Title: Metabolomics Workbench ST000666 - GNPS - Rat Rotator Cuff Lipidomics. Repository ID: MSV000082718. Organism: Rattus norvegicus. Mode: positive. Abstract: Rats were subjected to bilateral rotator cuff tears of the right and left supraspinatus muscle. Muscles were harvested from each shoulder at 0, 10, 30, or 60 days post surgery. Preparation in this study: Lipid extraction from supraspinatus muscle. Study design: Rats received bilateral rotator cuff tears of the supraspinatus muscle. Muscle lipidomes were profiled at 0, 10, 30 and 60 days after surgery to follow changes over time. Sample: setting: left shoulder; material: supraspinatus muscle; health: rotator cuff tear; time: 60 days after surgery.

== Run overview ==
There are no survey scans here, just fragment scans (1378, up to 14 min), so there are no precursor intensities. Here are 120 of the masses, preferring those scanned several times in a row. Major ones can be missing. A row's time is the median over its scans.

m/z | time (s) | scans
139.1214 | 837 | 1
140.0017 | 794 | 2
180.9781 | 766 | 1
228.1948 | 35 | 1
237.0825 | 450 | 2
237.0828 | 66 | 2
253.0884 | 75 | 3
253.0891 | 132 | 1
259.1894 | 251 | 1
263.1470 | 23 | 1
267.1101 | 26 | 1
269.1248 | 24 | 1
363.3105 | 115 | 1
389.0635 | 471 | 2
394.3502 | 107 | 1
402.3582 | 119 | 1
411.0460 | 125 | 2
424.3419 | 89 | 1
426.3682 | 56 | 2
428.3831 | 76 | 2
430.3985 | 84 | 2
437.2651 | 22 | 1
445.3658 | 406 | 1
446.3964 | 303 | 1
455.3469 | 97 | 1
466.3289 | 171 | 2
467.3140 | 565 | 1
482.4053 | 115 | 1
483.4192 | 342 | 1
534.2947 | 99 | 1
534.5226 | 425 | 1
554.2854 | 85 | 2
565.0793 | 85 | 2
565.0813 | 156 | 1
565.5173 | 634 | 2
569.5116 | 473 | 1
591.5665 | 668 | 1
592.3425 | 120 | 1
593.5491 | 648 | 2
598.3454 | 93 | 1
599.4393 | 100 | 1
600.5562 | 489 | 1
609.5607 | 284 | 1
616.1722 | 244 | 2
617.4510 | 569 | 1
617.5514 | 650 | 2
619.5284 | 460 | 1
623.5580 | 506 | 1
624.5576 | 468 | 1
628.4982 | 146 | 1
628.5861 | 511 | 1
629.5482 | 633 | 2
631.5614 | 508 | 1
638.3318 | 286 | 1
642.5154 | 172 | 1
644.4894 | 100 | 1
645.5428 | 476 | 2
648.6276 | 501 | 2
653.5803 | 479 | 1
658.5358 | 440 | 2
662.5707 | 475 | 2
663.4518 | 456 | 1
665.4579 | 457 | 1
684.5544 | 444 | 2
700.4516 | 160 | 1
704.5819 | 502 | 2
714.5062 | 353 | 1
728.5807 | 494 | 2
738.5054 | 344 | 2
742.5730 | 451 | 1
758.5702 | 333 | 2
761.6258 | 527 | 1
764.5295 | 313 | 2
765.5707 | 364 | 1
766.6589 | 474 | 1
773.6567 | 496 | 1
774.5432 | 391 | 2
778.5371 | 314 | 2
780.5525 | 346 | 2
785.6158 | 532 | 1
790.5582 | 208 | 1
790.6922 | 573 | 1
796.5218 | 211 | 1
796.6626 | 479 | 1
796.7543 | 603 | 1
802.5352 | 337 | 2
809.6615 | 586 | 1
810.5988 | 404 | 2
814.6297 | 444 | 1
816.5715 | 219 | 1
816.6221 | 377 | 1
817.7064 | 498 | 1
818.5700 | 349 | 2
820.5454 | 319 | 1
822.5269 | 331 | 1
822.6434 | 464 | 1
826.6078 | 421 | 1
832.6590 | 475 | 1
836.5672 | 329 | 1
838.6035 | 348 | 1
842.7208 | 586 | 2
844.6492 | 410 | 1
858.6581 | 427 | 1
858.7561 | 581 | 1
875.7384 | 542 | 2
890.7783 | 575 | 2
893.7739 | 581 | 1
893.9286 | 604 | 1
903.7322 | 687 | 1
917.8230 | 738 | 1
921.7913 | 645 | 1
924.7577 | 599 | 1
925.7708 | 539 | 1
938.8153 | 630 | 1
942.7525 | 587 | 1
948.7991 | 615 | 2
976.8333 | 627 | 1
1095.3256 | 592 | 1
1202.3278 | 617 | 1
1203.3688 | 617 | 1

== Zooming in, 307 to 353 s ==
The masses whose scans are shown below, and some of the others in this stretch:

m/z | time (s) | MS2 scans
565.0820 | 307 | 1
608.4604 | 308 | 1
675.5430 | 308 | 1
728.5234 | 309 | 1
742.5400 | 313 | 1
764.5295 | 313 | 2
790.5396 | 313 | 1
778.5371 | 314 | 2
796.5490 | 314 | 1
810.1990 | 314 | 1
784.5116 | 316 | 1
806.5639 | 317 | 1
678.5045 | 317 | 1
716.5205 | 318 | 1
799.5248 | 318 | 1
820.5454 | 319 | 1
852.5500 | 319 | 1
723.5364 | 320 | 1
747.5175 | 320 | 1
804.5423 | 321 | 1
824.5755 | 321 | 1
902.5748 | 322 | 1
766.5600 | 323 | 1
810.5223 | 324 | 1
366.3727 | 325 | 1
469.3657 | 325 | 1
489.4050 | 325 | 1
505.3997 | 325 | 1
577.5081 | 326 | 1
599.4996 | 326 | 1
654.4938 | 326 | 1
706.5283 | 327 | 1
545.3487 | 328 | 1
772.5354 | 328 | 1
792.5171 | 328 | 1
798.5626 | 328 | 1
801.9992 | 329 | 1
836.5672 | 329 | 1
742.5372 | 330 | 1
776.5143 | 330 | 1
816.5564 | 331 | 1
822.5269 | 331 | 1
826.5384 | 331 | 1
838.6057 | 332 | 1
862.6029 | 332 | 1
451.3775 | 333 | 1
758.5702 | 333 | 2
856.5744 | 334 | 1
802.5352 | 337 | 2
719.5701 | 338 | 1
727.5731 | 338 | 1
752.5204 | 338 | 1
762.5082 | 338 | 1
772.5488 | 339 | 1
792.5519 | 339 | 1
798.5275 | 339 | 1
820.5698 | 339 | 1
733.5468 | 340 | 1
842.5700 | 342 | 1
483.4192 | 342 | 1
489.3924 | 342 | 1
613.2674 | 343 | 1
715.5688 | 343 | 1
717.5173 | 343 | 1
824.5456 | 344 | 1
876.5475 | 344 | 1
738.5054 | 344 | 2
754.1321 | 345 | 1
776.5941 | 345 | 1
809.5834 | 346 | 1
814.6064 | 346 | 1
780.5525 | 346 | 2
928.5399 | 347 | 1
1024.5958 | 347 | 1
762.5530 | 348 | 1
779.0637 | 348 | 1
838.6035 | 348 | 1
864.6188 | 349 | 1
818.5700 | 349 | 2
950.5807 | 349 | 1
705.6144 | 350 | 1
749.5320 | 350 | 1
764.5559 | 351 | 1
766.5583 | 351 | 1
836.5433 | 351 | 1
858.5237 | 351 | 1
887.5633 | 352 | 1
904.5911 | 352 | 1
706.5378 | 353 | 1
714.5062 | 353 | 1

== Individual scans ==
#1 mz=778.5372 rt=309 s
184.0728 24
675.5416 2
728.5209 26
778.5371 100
Likely formula C44H76NO8P ([M+H]+, ion C44H77NO8P+). Likely class: Glycerophospholipids.

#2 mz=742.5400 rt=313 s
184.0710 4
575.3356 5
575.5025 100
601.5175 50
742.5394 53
Level 3: PE 36:3 | C41H76NO8P | [M+H]+.

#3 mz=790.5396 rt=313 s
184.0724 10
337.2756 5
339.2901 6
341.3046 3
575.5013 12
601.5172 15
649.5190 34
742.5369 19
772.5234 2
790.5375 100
Ion formula probably C45H77NO8P+. Likely class: Glycerophospholipids.

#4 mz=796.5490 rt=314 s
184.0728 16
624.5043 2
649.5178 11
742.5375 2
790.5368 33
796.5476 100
Ion formula probably C44H79NO9P+. A better scan would help confirm this.

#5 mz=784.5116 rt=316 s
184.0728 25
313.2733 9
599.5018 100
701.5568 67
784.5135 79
PS 36:4, C42H74NO10P, [M+H]+; phosphatidylserine by its class-specific fragments.

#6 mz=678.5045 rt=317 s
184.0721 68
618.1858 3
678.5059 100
Composition C36H73NO8P+; not identified further. Likely class: Glycerophospholipids.

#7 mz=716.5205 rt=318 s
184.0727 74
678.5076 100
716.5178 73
Ion formula probably C39H75NO8P+. Likely class: Glycerophospholipids.

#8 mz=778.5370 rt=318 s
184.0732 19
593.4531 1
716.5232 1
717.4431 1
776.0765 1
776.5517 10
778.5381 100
phosphatidylcholine; PC 36:6; C44H76NO8P; [M+H]+.

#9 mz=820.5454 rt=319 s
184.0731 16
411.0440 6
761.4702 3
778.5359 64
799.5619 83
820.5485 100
Losses from the precursor: C2H2O to 778.5359. Ion formula probably C46H79NO9P+. A better scan would help confirm this.

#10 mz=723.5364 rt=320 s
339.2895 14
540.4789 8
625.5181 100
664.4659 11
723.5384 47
Losses from the precursor: C3H9N to 664.4659. Composition C39H77N2NaO6P+; not identified further.

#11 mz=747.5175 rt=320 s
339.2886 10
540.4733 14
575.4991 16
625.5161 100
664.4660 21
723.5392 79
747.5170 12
Ion formula probably C40H76O10P+.

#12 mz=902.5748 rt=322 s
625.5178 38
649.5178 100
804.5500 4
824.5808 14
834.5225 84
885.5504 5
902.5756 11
phosphatidylinositol; PI 38:5; C47H81O13P; [M+NH4]+. Only the total of carbons and double bonds is known.

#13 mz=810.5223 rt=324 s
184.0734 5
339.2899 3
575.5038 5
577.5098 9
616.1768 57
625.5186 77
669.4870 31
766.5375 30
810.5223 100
Fragments are those of a phosphatidylserine. Mass fits PS 38:5, C44H76NO10P, as [M+H]+.

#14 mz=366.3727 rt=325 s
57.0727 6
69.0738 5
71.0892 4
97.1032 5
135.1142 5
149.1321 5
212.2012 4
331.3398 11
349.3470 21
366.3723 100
Losses from the precursor: NH3 to 349.3470. A weak lead: FA 24:1 amide, C24H47NO, [M+H]+.

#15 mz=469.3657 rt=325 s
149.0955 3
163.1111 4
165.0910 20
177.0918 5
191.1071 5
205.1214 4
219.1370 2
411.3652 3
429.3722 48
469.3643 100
Likely formula C29H50O3 ([M+Na]+, ion C29H50NaO3+).
Chance of each structure for C29H50O3 [M+Na]+:
- Cc1c(O)c(C)c2c(c1CO)OC(C)(CCCC(C)CCCC(C)CCCC(C)C)CC2, p=0.15
- 13-hydroxy-alpha-tocopherol, Cc1c(C)c2c(c(C)c1O)CCC(C)(CCCC(C)CCCC(C)CCCC(C)CO)O2, p=0.10
- Tocopherylquinone, CC1=C(C)C(=O)C(CCC(C)(O)CCCC(C)CCCC(C)CCCC(C)C)=C(C)C1=O, p=0.09
- Cc1c(C)c2c(c(C)c1O)CCC(C)(CCCC(C)CCCC(C)CCCC(C)(C)O)O2, p=0.07
- none of these, p=0.59

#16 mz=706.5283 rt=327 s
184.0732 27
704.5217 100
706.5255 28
Likely the lipid PC 30:1 (C38H74NO8P, [M+H]+). The selected precursor is its M+2 isotope peak.

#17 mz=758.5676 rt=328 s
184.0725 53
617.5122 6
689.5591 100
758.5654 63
Level 3: PC 34:2 | C42H80NO8P | [M+H]+.

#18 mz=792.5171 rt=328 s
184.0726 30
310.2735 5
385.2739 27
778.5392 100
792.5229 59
Ion formula probably C44H75NO9P+.

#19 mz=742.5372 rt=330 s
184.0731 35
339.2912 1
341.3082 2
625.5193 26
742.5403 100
Ion formula probably C41H77NO8P+. Likely class: Glycerophospholipids.

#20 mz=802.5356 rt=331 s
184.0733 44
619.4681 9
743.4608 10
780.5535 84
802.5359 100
Comes out with scan 17, and together they fit one molecule, C42H80NO8P, as [M+H]+ there and [M+2Na-H]+ here. Without that clue: Losses from the precursor: C3H9N to 743.4608. Ion formula probably C44H78NNaO8P+.

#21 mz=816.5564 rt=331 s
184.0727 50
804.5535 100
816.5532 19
Ion formula probably C47H79NO8P+.

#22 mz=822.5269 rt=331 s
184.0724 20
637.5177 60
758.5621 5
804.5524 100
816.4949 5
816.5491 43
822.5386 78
phosphatidylserine; PS 39:6; C45H76NO10P; [M+H]+.

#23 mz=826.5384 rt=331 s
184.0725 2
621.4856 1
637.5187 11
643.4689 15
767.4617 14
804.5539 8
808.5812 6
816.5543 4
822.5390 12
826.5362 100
Likely formula C46H78NO8P ([M+Na]+, ion C46H78NNaO8P+). Likely class: Glycerophospholipids.

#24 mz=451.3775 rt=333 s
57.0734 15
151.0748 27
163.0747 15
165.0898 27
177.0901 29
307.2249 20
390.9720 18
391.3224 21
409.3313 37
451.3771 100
Losses from the precursor: C3H6 to 409.3313. No confident formula. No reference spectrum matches.

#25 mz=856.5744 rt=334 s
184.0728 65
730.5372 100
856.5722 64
Ion formula probably C50H81NO8P+. The selected precursor is its M+2 isotope peak.

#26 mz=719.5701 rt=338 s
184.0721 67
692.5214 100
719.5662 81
Ion formula probably C39H80N2O7P+. A better scan would help confirm this.

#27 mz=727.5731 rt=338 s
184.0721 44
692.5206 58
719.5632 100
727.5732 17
Ion formula probably C41H80N2O6P+.

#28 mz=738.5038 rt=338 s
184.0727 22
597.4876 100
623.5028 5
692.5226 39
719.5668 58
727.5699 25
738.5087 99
Losses from the precursor: C2H8NO4P to 597.4876. Ion formula probably C41H73NO8P+.

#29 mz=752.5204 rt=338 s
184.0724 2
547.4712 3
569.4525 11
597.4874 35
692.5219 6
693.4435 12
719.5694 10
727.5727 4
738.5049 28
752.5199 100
Likely the lipid PC 34:5 (C42H74NO8P, [M+H]+).

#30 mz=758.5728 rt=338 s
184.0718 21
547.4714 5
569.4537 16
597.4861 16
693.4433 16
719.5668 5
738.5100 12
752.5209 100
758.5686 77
Ion formula probably C42H81NO8P+. A better scan would help confirm this.

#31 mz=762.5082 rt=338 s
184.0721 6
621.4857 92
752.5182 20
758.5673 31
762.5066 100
Ion formula probably C43H73NO8P+.

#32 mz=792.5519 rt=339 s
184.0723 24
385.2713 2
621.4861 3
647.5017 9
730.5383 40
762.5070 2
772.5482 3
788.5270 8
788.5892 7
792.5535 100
Ion formula probably C45H79NO8P+.

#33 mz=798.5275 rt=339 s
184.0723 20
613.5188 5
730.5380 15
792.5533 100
Composition C43H77NO10P+; not identified further. Much of the strong signal is not assigned to this ion.

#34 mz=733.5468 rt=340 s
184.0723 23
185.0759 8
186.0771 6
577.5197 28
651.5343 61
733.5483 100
Ranked ion formulas (unconfirmed): C39H78N2O8P+ 0.19. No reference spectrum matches.

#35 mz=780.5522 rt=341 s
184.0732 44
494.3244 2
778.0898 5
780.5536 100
phosphatidylcholine; PC 36:5; C44H78NO8P; [M+H]+.

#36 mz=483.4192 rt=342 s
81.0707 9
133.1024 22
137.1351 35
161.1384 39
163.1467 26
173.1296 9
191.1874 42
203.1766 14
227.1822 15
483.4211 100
Ion formula probably C33H55O2+.

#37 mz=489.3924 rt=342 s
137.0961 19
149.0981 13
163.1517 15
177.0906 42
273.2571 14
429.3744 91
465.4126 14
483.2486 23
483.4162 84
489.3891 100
Losses from the precursor: C2H4O2 to 429.3744. No confident formula. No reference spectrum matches.

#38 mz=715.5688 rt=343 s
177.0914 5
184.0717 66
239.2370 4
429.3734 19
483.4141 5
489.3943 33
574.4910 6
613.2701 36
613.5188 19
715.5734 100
Composition C40H80N2O6P+; not identified further.

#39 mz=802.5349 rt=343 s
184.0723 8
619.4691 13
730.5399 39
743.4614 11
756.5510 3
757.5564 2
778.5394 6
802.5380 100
This mass peaks at the same time as that of scan 17, and together they fit one molecule, C42H80NO8P, as [M+H]+ there and [M+2Na-H]+ here. Without that clue: Losses from the precursor: C3H9N to 743.4614. Ion formula probably C44H78NNaO8P+. Likely class: Glycerophospholipids.

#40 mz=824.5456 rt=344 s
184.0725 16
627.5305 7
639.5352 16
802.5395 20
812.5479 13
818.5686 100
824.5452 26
Ion formula probably C45H79NO10P+. A better scan would help confirm this. Much of the strong signal is not assigned to this ion.

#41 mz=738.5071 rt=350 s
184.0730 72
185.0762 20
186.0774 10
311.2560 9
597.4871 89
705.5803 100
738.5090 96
Losses from the precursor: C2H8NO4P to 597.4871. Composition C41H73NO8P+; not identified further. Likely class: Glycerophospholipids.

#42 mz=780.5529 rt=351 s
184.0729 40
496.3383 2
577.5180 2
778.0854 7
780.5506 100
Lipid: PC 36:5 (C44H78NO8P, [M+H]+).

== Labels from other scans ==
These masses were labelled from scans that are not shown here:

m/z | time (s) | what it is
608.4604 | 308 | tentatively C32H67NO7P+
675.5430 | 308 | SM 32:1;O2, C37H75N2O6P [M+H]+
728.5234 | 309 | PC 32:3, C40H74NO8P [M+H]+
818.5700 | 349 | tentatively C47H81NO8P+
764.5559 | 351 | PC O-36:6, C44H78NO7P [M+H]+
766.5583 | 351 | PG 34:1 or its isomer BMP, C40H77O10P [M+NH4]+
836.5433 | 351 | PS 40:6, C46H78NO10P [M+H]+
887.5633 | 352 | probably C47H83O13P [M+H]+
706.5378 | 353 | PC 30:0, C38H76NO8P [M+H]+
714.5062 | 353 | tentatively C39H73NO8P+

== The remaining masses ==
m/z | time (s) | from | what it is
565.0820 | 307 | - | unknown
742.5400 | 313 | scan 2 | PE 36:3, C41H76NO8P [M+H]+
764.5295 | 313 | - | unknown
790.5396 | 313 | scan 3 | tentatively C45H77NO8P+
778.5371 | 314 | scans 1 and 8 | PC 36:6, C44H76NO8P [M+H]+
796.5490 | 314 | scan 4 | tentatively C44H79NO9P+
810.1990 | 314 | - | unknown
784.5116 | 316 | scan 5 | PS 36:4, C42H74NO10P [M+H]+
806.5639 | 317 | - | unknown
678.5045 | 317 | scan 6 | C36H73NO8P+
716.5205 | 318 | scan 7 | tentatively C39H75NO8P+
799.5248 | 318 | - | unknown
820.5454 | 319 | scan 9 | tentatively C46H79NO9P+
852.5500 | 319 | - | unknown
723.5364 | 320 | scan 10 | probably C39H77N2NaO6P+
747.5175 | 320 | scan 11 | tentatively C40H76O10P+
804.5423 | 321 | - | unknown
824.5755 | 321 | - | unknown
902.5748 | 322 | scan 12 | PI 38:5, C47H81O13P [M+NH4]+
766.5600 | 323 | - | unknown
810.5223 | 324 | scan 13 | PS 38:5, C44H76NO10P [M+H]+
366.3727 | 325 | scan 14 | tentatively FA 24:1 amide, C24H47NO [M+H]+, usually a lab contaminant
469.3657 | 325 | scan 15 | probably C29H50O3 [M+Na]+
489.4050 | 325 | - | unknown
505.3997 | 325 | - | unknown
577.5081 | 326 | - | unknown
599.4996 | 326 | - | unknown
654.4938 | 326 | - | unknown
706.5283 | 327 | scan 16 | perhaps an isotope peak of C38H75NO8P+
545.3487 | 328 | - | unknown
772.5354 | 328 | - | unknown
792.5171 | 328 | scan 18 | tentatively C44H75NO9P+
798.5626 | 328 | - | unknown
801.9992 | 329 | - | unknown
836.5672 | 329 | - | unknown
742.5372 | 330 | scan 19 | tentatively C41H77NO8P+
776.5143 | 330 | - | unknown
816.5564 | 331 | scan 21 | tentatively C47H79NO8P+
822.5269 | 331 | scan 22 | PS 39:6, C45H76NO10P [M+H]+
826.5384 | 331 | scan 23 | probably C46H78NO8P [M+Na]+
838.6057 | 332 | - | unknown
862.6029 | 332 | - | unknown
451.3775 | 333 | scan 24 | unknown
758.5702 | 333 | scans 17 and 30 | PC 34:2, C42H80NO8P [M+H]+
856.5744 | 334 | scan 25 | perhaps an isotope peak of C50H81NO8P+
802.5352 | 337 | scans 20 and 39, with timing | tentatively C44H78NNaO8P+, though it may just be [M+2Na-H]+ of the molecule that gives 758.5702 (PC 34:2)
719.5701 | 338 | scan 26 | tentatively C39H80N2O7P+
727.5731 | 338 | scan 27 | tentatively C41H80N2O6P+
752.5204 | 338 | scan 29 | likely PC 34:5, C42H74NO8P [M+H]+
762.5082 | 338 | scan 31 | tentatively C43H73NO8P+
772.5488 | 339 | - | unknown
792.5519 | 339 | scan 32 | tentatively C45H79NO8P+
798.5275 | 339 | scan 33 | probably C43H77NO10P+ (the spectrum may be mixed)
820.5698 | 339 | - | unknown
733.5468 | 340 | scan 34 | unknown
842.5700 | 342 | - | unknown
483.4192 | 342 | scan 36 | tentatively C33H55O2+
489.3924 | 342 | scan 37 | unknown
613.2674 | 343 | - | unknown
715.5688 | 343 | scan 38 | probably C40H80N2O6P+
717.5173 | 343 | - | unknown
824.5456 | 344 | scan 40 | tentatively C45H79NO10P+ (the spectrum may be mixed)
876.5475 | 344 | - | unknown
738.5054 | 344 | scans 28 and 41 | tentatively C41H73NO8P+
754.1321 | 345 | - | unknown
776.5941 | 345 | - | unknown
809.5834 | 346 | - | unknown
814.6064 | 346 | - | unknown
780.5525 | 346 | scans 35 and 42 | PC 36:5, C44H78NO8P [M+H]+
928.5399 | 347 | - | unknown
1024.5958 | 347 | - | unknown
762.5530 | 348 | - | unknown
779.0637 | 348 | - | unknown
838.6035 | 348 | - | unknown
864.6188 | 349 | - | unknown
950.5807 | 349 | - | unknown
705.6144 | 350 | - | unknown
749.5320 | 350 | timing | probably [M+H]+ of the molecule that gives 766.5583 (PG 34:1 or its isomer BMP)
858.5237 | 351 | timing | probably [M+Na]+ of the molecule that gives 836.5433 (PS 40:6)
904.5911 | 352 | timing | probably [M+NH4]+ of the molecule that gives 887.5633 (C47H83O13P)

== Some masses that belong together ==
- At 351 s, 2 masses probably come from one molecule, PG 34:1 or its isomer BMP (C40H77O10P): 766.5583 [M+NH4]+ and 749.5320 [M+H]+.
- At 351 s, 2 masses probably come from one molecule, PS 40:6 (C46H78NO10P): 836.5433 [M+H]+ and 858.5237 [M+Na]+.
- At 352 s, 2 masses probably come from one molecule, C47H83O13P: 887.5633 [M+H]+ and 904.5911 [M+NH4]+.